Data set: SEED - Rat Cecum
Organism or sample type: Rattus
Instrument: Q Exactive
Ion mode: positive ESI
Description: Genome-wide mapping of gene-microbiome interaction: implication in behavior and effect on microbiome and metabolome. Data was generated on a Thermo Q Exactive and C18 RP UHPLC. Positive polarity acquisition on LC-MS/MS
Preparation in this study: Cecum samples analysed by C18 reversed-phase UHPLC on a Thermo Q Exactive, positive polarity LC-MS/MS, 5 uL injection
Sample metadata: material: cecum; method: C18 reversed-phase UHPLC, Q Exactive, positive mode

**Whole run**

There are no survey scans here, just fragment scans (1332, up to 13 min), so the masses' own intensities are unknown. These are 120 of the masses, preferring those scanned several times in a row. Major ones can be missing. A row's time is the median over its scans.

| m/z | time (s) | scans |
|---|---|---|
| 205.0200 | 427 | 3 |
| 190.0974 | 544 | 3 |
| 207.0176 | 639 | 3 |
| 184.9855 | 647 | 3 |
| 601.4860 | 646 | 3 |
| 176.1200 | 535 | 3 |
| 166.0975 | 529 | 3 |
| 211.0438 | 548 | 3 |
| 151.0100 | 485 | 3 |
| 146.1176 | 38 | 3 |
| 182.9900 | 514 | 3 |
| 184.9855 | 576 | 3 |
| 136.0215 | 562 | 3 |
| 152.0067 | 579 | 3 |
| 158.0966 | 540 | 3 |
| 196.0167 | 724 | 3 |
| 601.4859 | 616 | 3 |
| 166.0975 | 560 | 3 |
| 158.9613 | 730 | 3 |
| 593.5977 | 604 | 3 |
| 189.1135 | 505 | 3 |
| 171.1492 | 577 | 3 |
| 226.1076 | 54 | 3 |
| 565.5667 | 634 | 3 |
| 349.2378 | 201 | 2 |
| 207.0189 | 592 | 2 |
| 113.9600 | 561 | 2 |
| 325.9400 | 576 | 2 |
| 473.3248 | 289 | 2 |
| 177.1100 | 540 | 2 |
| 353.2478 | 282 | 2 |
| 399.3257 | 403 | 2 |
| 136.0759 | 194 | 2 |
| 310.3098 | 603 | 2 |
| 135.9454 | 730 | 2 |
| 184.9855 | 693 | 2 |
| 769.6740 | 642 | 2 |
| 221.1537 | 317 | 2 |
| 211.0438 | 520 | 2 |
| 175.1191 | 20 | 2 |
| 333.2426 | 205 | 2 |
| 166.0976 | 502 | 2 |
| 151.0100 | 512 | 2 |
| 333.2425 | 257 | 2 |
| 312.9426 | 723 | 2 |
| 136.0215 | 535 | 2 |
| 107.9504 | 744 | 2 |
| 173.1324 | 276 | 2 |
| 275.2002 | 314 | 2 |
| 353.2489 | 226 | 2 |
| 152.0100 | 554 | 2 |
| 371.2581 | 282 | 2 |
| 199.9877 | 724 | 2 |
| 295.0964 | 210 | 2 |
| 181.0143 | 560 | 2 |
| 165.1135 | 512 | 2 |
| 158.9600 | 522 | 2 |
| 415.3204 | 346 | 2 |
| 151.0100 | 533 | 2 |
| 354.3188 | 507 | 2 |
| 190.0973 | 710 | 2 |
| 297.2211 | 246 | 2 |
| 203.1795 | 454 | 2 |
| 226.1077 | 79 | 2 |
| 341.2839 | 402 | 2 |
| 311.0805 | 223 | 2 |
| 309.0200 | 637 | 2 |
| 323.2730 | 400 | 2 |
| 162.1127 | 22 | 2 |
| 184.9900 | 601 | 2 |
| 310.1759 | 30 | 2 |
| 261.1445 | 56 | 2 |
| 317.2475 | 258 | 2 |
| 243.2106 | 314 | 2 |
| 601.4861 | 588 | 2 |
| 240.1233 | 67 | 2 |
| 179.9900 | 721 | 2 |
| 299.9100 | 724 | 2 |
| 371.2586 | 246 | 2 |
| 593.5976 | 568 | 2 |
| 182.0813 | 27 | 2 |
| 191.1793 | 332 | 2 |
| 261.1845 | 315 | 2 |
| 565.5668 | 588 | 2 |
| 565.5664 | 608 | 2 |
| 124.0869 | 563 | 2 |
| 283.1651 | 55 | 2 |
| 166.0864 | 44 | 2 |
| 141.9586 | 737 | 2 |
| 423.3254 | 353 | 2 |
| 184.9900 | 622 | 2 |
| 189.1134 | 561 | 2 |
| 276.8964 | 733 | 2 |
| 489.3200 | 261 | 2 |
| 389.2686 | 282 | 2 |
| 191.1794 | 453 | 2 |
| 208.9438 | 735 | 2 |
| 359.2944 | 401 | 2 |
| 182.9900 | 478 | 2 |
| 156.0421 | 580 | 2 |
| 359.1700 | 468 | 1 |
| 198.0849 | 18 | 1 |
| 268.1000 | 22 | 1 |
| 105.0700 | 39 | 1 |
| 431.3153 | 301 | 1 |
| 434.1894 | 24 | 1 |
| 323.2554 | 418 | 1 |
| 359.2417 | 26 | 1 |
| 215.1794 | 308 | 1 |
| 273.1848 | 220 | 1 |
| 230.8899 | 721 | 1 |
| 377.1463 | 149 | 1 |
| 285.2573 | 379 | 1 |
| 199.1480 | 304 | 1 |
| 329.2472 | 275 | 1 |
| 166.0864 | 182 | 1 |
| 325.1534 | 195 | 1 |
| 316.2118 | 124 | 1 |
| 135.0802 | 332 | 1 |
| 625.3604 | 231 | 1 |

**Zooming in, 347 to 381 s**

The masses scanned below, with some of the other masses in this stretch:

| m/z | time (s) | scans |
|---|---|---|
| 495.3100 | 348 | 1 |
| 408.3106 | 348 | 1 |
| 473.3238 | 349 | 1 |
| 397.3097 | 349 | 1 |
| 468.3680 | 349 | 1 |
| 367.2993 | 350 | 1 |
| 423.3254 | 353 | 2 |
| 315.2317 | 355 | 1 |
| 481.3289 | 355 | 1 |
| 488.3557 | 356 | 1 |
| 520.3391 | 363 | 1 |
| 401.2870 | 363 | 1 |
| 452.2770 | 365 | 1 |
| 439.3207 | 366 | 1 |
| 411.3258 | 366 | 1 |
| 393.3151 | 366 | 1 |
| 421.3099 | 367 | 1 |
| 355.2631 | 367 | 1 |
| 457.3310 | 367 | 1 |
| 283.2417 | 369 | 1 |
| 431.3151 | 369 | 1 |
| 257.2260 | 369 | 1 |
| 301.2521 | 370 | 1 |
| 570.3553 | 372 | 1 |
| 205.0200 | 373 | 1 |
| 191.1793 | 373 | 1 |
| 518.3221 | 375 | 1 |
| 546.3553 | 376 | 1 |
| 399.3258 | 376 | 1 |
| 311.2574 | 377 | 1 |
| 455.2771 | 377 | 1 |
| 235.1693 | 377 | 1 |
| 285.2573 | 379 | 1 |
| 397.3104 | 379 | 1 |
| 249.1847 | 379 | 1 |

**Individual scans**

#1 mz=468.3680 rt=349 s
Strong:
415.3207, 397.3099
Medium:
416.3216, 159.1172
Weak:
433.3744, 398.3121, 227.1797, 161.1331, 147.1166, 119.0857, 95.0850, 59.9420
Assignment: Tentative: trihydroxycholestanoic acid (C27H46O5, [M+NH4]+), CC(CCCC(C)C1CCC2C3C(O)CC4CC(O)CCC4(C)C3CC(O)C12C)C(=O)O, or a close isomer. Class: Lipids and lipid-like molecules / Steroids and steroid derivatives.

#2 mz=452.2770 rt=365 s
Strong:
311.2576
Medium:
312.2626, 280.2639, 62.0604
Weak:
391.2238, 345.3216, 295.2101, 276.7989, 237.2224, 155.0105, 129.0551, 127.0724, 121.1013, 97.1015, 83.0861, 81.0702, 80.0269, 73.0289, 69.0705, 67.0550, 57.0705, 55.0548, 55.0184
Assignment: [M+H]+ of LPE 16:1, C21H42NO7P (rule-based lipid annotation).

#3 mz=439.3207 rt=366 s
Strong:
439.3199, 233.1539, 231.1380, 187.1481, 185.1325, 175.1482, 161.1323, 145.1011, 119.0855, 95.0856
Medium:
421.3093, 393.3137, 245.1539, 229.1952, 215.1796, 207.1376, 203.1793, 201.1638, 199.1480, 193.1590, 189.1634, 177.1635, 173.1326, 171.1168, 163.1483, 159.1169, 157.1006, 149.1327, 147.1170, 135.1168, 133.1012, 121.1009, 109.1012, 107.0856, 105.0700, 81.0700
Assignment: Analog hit: 3-Hydroxy-11-ursen-28,13-olide | CC1CCC23CCC4(C)C5(C)CCC6C(C)(C)C(O)CCC6(C)C5C=CC4(OC2=O)C3C1C | [M+H-H2O]+ | delta +1.9793 | +O -CH2. That gives C29H43O3+. The link is tentative.

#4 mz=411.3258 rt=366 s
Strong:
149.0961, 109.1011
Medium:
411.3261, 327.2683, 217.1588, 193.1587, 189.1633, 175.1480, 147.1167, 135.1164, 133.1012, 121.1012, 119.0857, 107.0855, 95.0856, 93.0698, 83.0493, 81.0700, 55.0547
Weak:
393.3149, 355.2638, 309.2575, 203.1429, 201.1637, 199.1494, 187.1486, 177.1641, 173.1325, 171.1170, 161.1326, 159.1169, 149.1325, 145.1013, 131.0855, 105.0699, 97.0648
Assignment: Composition C28H43O2+; not identified further. Confidence 0.99.

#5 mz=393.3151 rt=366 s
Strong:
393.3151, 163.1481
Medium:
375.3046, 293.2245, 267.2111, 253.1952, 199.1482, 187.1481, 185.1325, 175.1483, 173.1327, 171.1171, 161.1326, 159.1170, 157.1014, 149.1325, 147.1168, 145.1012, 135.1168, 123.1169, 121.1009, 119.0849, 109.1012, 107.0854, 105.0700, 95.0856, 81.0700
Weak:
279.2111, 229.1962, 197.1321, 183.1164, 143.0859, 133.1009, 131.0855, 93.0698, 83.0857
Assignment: Composition C28H41O+; not identified further. Confidence 0.90.

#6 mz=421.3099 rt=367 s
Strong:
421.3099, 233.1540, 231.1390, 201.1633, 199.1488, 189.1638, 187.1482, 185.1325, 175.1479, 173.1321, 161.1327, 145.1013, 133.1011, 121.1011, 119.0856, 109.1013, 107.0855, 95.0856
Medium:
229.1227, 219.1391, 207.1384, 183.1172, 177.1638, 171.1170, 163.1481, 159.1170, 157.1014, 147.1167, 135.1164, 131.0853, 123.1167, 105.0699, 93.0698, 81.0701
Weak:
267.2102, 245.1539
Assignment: Composition C29H41O2+; not identified further. Confidence 0.99.

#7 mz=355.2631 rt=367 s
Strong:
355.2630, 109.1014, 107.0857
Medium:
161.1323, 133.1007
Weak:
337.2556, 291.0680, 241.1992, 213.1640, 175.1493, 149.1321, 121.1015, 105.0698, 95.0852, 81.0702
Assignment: Composition C24H35O2+; not identified further. Confidence 1.00.

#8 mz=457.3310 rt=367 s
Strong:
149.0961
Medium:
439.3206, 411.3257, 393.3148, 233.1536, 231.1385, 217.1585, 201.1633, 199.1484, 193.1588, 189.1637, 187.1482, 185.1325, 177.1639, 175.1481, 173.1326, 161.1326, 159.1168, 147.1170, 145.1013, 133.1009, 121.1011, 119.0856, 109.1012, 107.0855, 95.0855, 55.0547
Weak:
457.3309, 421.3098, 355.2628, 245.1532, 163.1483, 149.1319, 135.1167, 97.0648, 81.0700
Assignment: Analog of Betulonic acid (C=C(C)C1CCC2(C(=O)O)CCC3(C)C(CCC4C5(C)CCC(=O)C(C)(C)C5CCC43C)C12); mass difference +1.9793, +O -CH2. Likely C29H44O4, observed as [M+H]+. The formula is firmer than the structure.

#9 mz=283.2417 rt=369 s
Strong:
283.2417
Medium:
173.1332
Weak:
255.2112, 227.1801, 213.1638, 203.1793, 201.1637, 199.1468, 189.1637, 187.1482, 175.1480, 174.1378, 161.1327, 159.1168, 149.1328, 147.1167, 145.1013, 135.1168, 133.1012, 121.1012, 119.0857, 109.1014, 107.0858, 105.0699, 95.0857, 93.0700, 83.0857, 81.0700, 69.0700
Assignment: Composition C21H31+; not identified further. Confidence 0.95.
Chance of each structure for C21H34O2 [M+H-2H2O]+: C=CC1CCC2C3C(O)CC4CC(O)CCC4(C)C3CCC12C (0.16) | C=CC1CCC2C3CCC4CC(O)CCC4(C)C3CC(O)C12C (0.09) | not listed (0.75)

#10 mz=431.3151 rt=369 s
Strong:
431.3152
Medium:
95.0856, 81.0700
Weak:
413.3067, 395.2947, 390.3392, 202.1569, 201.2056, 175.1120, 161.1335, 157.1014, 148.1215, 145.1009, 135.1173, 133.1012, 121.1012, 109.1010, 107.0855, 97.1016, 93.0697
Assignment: Composition C27H43O4+; not identified further. Confidence 1.00. Class: Steroids and steroid derivatives.

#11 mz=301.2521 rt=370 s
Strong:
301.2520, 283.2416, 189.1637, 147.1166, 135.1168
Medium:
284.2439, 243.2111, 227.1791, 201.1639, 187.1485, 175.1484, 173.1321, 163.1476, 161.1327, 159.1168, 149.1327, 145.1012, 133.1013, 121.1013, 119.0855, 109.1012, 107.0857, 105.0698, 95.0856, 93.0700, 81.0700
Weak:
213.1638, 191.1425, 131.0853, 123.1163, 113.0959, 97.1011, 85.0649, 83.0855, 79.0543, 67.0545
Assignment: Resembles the [M+H-H2O]+ spectrum of Androsterone (CC12CCC3C(CCC4CC(O)CCC43C)C1CCC2=O, m/z 273.2213); the precursor differs by +C2H4. Ion formula C21H33O+. The link is tentative.

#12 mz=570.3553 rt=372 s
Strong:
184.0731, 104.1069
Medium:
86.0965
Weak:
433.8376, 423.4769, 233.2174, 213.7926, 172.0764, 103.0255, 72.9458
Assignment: Level 3: LPC 22:5 | C30H52NO7P | [M+H]+.

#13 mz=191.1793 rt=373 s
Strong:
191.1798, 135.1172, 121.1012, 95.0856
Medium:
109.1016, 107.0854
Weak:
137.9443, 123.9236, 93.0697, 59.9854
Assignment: Composition C14H23+; not identified further. Confidence 1.00.

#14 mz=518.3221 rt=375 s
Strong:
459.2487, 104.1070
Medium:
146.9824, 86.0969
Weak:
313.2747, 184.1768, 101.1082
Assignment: Lipid LPC 16:0 (C24H50NO7P, [M+Na]+), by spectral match. Belongs to lysophosphatidylcholine.

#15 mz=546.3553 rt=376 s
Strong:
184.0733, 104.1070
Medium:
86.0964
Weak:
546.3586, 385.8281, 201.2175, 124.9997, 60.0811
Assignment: Fragments are those of a lysophosphatidylcholine. Mass fits LPC 20:3, C28H52NO7P, as [M+H]+. The chain is known only by its carbons and double bonds.

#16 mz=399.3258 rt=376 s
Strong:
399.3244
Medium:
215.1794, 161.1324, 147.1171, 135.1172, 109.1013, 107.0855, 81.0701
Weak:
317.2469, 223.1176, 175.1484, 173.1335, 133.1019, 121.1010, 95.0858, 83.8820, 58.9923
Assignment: Composition C27H43O2+; not identified further. Confidence 0.99.
Chance of each structure: Calcitriol, C=C1C(=CC=C2CCCC3(C)C2CCC3C(C)CCCC(C)(C)O)CC(O)CC1O as [M+H-H2O]+ (0.05) | 24-keto-25dehydrocholesterol, C=C(C)C(=O)CCC(C)C1CCC2C3CC=C4CC(O)CCC4(C)C3CCC12C as [M+H]+ (0.04) | C=C(C)C1CCC2(C)C3=C(CCC12C)C1(C)CCC(OC(C)=O)C(C)(C)C1CC3 as [M+H]+ (0.03) | not listed (0.88)

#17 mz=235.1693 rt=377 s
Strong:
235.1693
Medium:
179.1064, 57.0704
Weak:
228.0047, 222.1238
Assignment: Ion C15H23O2+, likely [M+H]+ of C15H22O2; structure open. Confidence 0.92.
Chance of each structure for C15H22O2 [M+H]+: 3,5-Ditert-butyl-4-hydroxybenzaldehyde, CC(C)(C)c1cc(C=O)cc(C(C)(C)C)c1O (0.38) | 3,5-Di-tert-butylsalicylaldehyde, CC(C)(C)c1cc(C=O)c(O)c(C(C)(C)C)c1 (0.08) | 1-(4-butoxyphenyl)pentan-1-one, CCCCOc1ccc(C(=O)CCCC)cc1 (0.07) | not listed (0.47)

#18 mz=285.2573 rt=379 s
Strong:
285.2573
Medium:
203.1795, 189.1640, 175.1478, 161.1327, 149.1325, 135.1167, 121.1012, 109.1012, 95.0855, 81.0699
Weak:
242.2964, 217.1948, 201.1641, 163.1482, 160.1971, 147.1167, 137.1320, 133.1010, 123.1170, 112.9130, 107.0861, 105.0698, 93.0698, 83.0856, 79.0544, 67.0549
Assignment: Composition C21H33+; not identified further. Confidence 1.00.

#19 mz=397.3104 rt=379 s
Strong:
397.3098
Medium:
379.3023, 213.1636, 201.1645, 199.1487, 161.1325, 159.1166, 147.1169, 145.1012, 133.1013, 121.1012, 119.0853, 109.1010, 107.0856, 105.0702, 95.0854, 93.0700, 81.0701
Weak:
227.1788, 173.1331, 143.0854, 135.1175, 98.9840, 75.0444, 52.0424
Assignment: Composition C27H41O2+; not identified further. Confidence 1.00. Class: Steroids and steroid derivatives.

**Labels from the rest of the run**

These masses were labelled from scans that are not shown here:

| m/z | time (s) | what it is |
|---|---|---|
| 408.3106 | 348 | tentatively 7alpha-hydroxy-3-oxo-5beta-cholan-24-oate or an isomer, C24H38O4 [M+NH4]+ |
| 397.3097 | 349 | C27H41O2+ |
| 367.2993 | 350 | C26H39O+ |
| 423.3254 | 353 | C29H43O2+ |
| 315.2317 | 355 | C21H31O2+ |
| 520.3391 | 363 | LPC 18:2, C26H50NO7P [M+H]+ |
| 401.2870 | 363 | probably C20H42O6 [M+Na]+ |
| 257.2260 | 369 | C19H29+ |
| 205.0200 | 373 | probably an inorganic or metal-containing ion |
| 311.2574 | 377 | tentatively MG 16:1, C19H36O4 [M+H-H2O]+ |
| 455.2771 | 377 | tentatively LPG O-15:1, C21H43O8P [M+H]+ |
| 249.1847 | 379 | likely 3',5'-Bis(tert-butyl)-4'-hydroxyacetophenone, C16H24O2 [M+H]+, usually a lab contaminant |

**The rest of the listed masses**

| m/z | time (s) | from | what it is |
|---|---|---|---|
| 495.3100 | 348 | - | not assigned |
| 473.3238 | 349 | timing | probably [M+Na]+ of the molecule that gives 468.3680 (tentatively trihydroxycholestanoic acid or an isomer) |
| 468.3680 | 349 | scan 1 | tentatively trihydroxycholestanoic acid or an isomer, C27H46O5 [M+NH4]+ |
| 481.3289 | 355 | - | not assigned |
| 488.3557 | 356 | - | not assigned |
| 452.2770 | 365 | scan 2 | LPE 16:1, C21H42NO7P [M+H]+ |
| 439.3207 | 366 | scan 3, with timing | probably [M+H-H2O]+ of the molecule that gives 457.3310 (C29H44O4) |
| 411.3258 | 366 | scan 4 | C28H43O2+ |
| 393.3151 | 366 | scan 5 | C28H41O+ |
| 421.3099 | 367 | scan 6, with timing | probably [M+H-2H2O]+ of the molecule that gives 457.3310 (C29H44O4) |
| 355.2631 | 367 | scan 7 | C24H35O2+ |
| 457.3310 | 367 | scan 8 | probably C29H44O4 [M+H]+ |
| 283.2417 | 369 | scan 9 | C21H31+ |
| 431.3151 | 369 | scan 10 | C27H43O4+ |
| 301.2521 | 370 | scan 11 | C21H33O+ |
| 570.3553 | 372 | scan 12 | LPC 22:5, C30H52NO7P [M+H]+ |
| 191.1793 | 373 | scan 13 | C14H23+ |
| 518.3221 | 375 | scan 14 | putatively LPC 16:0, C24H50NO7P [M+Na]+ |
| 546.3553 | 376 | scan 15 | LPC 20:3, C28H52NO7P [M+H]+ |
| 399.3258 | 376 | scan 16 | C27H43O2+ |
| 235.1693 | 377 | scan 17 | probably C15H22O2 [M+H]+ |
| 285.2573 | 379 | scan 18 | C21H33+ |
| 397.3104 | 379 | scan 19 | C27H41O2+ |

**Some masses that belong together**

- At 349 s, 2 masses probably come from one molecule, tentatively trihydroxycholestanoic acid or an isomer (C27H46O5): 468.3680 [M+NH4]+ and 473.3238 [M+Na]+.
- At 367 s, 3 masses probably come from one molecule, C29H44O4: 457.3310 [M+H]+, 439.3207 [M+H-H2O]+ and 421.3099 [M+H-2H2O]+.